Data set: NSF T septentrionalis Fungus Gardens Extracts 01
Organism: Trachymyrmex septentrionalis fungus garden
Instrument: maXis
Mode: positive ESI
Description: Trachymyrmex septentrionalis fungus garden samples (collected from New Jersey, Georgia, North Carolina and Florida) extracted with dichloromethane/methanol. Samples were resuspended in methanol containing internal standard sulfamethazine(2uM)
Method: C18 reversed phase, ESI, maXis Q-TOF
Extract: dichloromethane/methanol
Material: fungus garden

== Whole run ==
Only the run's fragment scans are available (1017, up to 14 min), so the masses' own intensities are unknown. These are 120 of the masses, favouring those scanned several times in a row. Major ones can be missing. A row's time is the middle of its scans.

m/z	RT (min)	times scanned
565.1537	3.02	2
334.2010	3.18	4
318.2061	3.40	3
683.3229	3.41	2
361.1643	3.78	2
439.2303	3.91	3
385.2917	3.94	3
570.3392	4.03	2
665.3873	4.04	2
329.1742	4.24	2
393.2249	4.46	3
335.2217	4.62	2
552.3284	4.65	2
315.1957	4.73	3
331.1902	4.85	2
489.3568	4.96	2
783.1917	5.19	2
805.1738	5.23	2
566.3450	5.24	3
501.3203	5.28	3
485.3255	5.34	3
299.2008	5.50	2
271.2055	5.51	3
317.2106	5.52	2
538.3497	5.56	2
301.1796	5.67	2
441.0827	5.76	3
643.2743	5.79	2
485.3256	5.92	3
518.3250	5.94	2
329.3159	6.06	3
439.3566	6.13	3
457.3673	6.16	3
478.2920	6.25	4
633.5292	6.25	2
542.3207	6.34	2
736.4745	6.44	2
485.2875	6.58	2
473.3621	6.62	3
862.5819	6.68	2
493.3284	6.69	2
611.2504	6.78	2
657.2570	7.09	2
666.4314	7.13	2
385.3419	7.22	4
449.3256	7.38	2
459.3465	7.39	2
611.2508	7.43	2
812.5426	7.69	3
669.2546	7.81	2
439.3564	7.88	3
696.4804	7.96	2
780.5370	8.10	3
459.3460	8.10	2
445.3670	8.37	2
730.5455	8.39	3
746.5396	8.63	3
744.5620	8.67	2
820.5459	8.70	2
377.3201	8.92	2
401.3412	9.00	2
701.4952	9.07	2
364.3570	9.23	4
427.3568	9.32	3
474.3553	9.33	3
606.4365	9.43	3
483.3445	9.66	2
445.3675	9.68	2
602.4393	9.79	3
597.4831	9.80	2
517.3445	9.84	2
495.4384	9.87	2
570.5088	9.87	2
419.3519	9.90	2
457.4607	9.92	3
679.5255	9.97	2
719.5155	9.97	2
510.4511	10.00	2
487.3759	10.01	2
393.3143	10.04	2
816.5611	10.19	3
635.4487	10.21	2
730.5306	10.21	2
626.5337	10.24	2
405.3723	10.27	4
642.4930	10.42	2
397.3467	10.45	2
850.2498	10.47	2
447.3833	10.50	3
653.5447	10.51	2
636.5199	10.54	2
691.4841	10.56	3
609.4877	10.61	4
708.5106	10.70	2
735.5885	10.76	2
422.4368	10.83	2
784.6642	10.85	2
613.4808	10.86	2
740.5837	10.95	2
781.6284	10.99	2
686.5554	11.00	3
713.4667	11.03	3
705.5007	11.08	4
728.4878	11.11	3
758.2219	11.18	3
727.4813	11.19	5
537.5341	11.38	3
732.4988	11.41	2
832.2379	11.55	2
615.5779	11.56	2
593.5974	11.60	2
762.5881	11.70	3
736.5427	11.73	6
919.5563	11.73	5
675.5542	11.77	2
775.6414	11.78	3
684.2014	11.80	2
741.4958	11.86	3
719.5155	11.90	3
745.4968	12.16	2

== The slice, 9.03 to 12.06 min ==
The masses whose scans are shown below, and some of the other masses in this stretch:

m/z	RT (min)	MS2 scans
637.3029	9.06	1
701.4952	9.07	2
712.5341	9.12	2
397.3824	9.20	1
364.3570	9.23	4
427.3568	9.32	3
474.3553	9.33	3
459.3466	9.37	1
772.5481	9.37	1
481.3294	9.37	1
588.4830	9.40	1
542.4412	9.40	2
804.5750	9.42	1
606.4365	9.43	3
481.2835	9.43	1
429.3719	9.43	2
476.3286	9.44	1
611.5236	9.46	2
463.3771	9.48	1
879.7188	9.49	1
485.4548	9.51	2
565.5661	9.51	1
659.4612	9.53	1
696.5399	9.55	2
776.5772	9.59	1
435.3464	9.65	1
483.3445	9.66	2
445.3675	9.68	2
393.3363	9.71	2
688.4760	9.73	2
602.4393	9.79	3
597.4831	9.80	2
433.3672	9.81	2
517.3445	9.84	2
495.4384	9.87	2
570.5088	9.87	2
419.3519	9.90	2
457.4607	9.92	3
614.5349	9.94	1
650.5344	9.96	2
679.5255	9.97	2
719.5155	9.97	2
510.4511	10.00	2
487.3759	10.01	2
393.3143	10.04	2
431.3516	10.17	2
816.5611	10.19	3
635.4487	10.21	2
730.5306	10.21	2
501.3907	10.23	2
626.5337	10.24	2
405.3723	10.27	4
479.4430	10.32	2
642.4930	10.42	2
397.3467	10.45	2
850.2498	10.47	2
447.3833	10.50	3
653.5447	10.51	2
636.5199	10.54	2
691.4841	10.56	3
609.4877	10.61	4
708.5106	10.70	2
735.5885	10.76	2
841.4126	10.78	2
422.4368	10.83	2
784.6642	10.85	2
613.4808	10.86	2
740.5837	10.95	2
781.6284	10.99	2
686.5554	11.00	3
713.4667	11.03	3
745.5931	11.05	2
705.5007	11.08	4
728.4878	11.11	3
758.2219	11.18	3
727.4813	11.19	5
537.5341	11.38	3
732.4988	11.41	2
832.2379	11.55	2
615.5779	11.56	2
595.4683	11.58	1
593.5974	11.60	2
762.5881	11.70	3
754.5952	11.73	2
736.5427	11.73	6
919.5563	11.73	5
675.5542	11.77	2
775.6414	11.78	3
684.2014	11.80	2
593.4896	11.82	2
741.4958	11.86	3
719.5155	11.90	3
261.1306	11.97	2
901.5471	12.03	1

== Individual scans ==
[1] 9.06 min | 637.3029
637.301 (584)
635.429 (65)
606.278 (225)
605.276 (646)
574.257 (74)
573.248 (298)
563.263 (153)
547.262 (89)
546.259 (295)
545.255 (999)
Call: Likely formula C37H40N4O6 ([M+H]+, ion C37H41N4O6+). Confidence 0.98. Class: Tetrapyrroles and derivatives.
Peaks:
- 637.301: precursor
- 605.276: C36H37N4O5+ (CH4O lost)
- 573.248: C35H33N4O4+
- 563.263: C34H35N4O4+ (C3H6O2 lost)
- 545.255: C34H33N4O3+ (C3H8O3 lost)
Possible structures for C37H40N4O6 [M+H]+ (probability):
- C=Cc1c(C)c2cc3[nH]c(cc4nc(c(CC(=O)OC)c5nc(cc1[nH]2)C(C)=C5C(=O)OC)C(CCC(=O)OC)C4C)c(C)c3C=C: 33%
- C=Cc1cc2cc3[nH]c(cc4nc(cc5nc(cc1[nH]2)C(C)=C5CCC(=O)OC)C(CCC(=O)OC)=C4C)c(C)c3CCC(=O)OC: 3%
- not listed: 64%

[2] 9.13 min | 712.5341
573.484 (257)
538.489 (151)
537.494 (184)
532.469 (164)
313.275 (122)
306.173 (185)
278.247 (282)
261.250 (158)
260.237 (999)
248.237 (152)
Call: Probably HexCer 34:3;O3, C40H73NO9, as [M+H]+. Confidence 0.74.
Peaks:
- 573.484: C37H65O4+ (C3H9NO5 lost)
- 313.275: C22H35N+•
- 278.247: C18H32NO+
- 260.237: C18H30N+
- 248.237: C17H30N+

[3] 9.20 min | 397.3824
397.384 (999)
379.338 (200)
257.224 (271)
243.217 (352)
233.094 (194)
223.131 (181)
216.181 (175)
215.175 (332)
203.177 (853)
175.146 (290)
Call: Tentative composition C29H49+. Much of the strong signal is not assigned to this ion.

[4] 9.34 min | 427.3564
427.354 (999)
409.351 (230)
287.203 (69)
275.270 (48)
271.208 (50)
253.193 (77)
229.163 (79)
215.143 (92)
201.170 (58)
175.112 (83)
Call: Composition C29H47O2+; not identified further.

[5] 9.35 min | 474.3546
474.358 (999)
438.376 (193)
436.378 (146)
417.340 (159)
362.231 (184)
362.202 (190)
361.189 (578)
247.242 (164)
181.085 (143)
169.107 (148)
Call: Tentative composition C29H48NO4+. This scan alone may not settle the call.

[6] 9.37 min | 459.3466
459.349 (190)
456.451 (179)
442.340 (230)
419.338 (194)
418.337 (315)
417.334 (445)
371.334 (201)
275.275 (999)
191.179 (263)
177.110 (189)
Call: Composition C29H47O4+; not identified further.

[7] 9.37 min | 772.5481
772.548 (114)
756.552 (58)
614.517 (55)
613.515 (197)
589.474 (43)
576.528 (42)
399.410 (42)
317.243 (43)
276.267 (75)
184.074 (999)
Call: Probably PC 34:3;O, C42H78NO9P, as [M+H]+. Confidence 0.74.
Peaks:
- 772.548: precursor
- 589.474: C37H66O3P+ (C5H13NO6 lost)
- 184.074: C5H15NO4P+

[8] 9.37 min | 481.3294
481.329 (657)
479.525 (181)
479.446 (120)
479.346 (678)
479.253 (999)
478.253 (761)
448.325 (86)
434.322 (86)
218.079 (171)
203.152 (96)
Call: Tentative composition C29H46NaO4+. This ion alone may not settle the call. Much of the strong signal is not assigned to this ion.

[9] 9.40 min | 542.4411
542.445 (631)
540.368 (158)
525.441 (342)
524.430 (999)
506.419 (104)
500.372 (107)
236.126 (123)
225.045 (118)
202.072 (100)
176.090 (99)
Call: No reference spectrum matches. No confident formula. Losses from the precursor: H2O to 524.430, 2 H2O to 506.419.

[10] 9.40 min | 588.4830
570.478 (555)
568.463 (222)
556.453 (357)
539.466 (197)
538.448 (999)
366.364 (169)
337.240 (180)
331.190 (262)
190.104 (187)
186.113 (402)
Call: Tentative composition C33H66NO7+.

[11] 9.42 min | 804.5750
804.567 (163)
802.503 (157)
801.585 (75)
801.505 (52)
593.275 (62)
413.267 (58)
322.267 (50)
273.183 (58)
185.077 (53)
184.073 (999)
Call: A weak lead: PS 37:1, C43H82NO10P, [M+H]+. Confidence 0.58.
Peaks:
- 804.567: precursor
- 273.183: C18H25O2+
- 184.073: C5H15NO4P+

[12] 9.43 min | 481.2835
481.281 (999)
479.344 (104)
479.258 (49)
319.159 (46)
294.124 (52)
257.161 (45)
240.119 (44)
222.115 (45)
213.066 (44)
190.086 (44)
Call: Tentative composition C28H43NaO3P+. This ion alone may not settle the call.

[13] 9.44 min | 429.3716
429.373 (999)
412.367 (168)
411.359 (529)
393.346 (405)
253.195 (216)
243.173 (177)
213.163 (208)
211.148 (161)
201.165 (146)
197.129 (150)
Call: Composition C29H49O2+; not identified further.

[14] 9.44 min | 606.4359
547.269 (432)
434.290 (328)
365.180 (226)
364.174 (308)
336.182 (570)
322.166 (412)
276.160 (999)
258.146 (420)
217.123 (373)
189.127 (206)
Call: Tentative composition C35H60NO7+.

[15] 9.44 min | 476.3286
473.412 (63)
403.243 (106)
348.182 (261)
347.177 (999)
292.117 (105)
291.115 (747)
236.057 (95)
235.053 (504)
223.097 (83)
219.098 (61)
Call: Tentative composition C30H42N3O2+. This scan alone may not settle the call.

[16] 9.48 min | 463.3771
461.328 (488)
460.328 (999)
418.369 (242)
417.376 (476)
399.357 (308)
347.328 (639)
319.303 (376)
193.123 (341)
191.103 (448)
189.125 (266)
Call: Tentative composition C29H51O4+. This scan alone may not settle the call. Much of the strong signal is not assigned to this ion.

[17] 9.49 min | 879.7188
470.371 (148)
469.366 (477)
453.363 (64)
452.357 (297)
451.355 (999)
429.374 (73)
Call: Tentative composition C58H96NaO4+. Confidence 0.88. Class: Steroids and steroid derivatives.
Peaks:
- 429.374: C29H49O2+

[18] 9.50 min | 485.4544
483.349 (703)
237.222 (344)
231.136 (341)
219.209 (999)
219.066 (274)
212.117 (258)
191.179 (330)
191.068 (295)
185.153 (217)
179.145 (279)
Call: Tentative composition C30H61O4+. This scan alone may not settle the call.

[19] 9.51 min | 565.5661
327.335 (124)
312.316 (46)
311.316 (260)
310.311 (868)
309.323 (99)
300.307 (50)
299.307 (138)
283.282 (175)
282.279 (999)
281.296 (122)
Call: Likely N-[2-(hexadecanoylamino)ethyl]octadecanamide, CCCCCCCCCCCCCCCCCC(=O)NCCNC(=O)CCCCCCCCCCCCCCC or a close isomer (C36H72N2O2, [M+H]+). Confidence 0.74. Class: Fatty Acyls. This scan alone may not settle the call.
Peaks:
- 310.311: C20H40NO+
- 282.279: C18H36NO+
- 281.296: C18H37N2+

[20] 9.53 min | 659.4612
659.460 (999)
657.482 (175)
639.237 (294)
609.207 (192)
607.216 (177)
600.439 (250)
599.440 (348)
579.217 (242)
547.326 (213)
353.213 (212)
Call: Tentative composition C36H64N2NaO7+. This scan alone may not settle the call.

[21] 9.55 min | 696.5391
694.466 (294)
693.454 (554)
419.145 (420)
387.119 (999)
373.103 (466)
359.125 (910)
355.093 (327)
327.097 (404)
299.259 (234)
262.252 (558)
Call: Tentative composition C40H74NO8+.

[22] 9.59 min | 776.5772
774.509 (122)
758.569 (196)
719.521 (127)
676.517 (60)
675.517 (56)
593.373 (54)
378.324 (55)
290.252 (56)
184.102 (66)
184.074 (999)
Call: Tentative composition C42H83NO9P+. Confidence 0.71. Class: Glycerophospholipids.
Peaks:
- 758.569: C42H81NO8P+ (H2O lost)
- 719.521: C39H76O9P+ (C3H7N lost)
- 184.074: C5H15NO4P+

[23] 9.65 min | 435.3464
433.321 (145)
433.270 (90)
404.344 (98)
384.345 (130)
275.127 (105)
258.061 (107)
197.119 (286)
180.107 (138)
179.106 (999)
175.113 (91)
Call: Composition C27H47O4+; not identified further. Confidence 0.98.
Peaks:
- 179.106: C11H15O2+

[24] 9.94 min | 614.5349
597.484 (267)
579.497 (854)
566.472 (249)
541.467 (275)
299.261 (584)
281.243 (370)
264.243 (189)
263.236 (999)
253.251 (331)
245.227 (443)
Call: Tentative composition C36H72NO6+. Confidence 0.86.
Peaks:
- 579.497: C36H67O5+ (H2O + NH3 lost)
- 299.261: C21H33N+•
- 263.236: C18H31O+
- 253.251: C17H33O+
- 245.227: C18H29+

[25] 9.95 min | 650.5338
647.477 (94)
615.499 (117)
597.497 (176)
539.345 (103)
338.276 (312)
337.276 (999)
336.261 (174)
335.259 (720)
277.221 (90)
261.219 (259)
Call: Composition C39H72NO6+; not identified further. Confidence 0.93.
Peaks:
- 615.499: C39H67O5+ (H2O + NH3 lost)
- 337.276: C24H35N+•
- 335.259: C21H35O3+

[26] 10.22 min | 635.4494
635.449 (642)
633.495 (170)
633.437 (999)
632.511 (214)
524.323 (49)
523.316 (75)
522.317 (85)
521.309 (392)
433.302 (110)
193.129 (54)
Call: Tentative composition C35H64NaO8+. This ion alone may not settle the call.

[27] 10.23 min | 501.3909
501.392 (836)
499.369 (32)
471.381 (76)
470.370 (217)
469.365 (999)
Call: Tentative composition C30H54NaO4+. Confidence 0.59. Class: Steroids and steroid derivatives.
Peaks:
- 501.392: precursor
- 471.381: C29H52NaO3+ (CH2O lost)
- 469.365: C29H50NaO3+ (CH4O lost)

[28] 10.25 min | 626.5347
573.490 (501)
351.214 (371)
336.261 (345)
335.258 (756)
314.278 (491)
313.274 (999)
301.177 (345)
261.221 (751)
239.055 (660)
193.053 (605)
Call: Likely formula C37H68O6 ([M+NH4]+, ion C37H72NO6+).

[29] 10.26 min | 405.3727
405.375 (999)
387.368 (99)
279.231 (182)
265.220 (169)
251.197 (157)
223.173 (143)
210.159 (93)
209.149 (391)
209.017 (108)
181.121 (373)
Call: Tentative composition C27H49O2+.

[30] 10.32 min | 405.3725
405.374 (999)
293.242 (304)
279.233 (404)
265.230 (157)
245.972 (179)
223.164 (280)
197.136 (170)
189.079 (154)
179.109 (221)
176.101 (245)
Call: Tentative composition C27H49O2+. Much of the strong signal is not assigned to this ion.

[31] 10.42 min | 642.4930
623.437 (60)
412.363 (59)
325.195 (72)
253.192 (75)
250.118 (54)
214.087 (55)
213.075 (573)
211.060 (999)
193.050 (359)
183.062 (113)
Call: Likely formula C36H64O8 ([M+NH4]+, ion C36H68NO8+). This ion alone may not settle the call. Confidence 0.73.
Peaks:
- 325.195: C25H25+
- 213.075: C10H13O5+
- 211.060: C10H11O5+
- 193.050: C10H9O4+

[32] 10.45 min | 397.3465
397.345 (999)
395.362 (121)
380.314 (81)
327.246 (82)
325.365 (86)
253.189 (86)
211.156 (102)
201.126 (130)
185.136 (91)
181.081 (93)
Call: Tentative composition C28H45O+. This scan alone may not settle the call.

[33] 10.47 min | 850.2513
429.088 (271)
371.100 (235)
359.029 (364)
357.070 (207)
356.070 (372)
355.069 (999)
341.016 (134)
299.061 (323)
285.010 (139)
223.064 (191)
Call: Reads as siloxane background ion. Confidence 0.95.

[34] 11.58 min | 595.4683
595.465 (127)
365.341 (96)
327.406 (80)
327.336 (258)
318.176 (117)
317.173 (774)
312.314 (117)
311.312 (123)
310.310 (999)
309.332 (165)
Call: Tentative composition C37H64NaO4+. This ion alone may not settle the call. Much of the strong signal is not assigned to this ion.

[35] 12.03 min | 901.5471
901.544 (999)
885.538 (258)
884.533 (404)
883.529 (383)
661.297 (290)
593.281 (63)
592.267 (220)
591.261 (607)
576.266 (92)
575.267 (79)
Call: Tentative composition C55H73N4O7+. The call may need more than this one scan.

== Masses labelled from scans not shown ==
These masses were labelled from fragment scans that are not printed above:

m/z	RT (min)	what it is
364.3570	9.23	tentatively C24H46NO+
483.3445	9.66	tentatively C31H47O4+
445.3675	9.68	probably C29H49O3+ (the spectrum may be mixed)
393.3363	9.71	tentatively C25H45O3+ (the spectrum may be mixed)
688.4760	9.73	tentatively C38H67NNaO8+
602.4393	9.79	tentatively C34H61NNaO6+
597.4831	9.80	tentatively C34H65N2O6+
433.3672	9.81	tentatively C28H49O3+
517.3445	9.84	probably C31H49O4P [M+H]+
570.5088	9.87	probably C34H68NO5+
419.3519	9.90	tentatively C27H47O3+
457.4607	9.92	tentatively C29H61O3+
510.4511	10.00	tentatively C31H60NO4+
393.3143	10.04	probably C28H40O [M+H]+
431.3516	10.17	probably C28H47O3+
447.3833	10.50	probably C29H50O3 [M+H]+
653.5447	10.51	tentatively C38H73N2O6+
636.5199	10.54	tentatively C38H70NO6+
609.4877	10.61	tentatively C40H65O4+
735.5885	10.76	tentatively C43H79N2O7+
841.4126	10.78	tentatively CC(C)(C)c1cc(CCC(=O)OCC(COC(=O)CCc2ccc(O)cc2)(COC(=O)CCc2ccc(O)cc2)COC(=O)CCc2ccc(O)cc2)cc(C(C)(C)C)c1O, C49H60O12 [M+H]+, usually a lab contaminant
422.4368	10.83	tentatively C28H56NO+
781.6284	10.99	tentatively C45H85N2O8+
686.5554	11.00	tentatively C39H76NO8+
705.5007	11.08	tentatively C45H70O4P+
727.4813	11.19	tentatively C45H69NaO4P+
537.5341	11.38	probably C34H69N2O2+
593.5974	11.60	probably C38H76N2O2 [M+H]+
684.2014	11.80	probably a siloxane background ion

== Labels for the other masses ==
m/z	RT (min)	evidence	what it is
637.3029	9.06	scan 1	probably C37H40N4O6 [M+H]+
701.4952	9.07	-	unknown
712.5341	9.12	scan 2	likely HexCer 34:3;O3, C40H73NO9 [M+H]+
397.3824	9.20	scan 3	tentatively C29H49+ (the spectrum may be mixed)
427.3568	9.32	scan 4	probably C29H47O2+
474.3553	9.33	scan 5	tentatively C29H48NO4+
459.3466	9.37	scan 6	probably C29H47O4+
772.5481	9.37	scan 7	likely PC 34:3;O, C42H78NO9P [M+H]+
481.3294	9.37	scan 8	tentatively C29H46NaO4+ (the spectrum may be mixed)
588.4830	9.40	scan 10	tentatively C33H66NO7+
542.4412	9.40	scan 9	unknown
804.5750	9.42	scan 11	tentatively PS 37:1, C43H82NO10P [M+H]+
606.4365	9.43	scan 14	tentatively C35H60NO7+
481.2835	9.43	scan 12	tentatively C28H43NaO3P+
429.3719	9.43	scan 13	probably C29H49O2+
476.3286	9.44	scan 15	tentatively C30H42N3O2+
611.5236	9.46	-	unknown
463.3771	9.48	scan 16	tentatively C29H51O4+ (the spectrum may be mixed)
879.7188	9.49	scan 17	tentatively C58H96NaO4+
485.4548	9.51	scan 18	tentatively C30H61O4+
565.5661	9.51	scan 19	likely N-[2-(hexadecanoylamino)ethyl]octadecanamide or an isomer, C36H72N2O2 [M+H]+, usually a lab contaminant
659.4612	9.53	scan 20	tentatively C36H64N2NaO7+
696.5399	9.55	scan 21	tentatively C40H74NO8+
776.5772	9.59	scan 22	tentatively C42H83NO9P+
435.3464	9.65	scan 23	C27H47O4+
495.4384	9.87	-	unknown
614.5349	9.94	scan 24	tentatively C36H72NO6+
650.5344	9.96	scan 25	C39H72NO6+
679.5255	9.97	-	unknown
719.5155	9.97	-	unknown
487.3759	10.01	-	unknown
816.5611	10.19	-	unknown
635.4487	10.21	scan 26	tentatively C35H64NaO8+
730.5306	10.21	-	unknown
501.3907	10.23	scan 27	tentatively C30H54NaO4+
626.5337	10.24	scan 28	probably C37H68O6 [M+NH4]+
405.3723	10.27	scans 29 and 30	tentatively C27H49O2+
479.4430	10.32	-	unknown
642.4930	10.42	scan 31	probably C36H64O8 [M+NH4]+
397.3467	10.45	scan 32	tentatively C28H45O+
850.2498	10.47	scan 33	probably a siloxane background ion
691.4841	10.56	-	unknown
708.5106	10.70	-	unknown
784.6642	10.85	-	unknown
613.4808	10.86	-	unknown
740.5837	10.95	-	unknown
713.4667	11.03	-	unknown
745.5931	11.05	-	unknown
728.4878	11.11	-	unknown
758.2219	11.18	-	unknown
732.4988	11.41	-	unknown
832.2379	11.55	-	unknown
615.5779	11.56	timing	probably [M+Na]+ of the molecule that gives 593.5974 (C38H76N2O2)
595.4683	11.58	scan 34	tentatively C37H64NaO4+ (the spectrum may be mixed)
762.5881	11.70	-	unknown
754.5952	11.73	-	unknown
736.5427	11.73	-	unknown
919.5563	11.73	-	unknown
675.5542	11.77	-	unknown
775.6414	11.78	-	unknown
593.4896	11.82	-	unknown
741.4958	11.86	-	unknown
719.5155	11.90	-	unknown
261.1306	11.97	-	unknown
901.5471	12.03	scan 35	tentatively C55H73N4O7+

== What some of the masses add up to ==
- At 11.60 min, 2 masses probably come from one molecule, C38H76N2O2: 593.5974 [M+H]+ and 615.5779 [M+Na]+.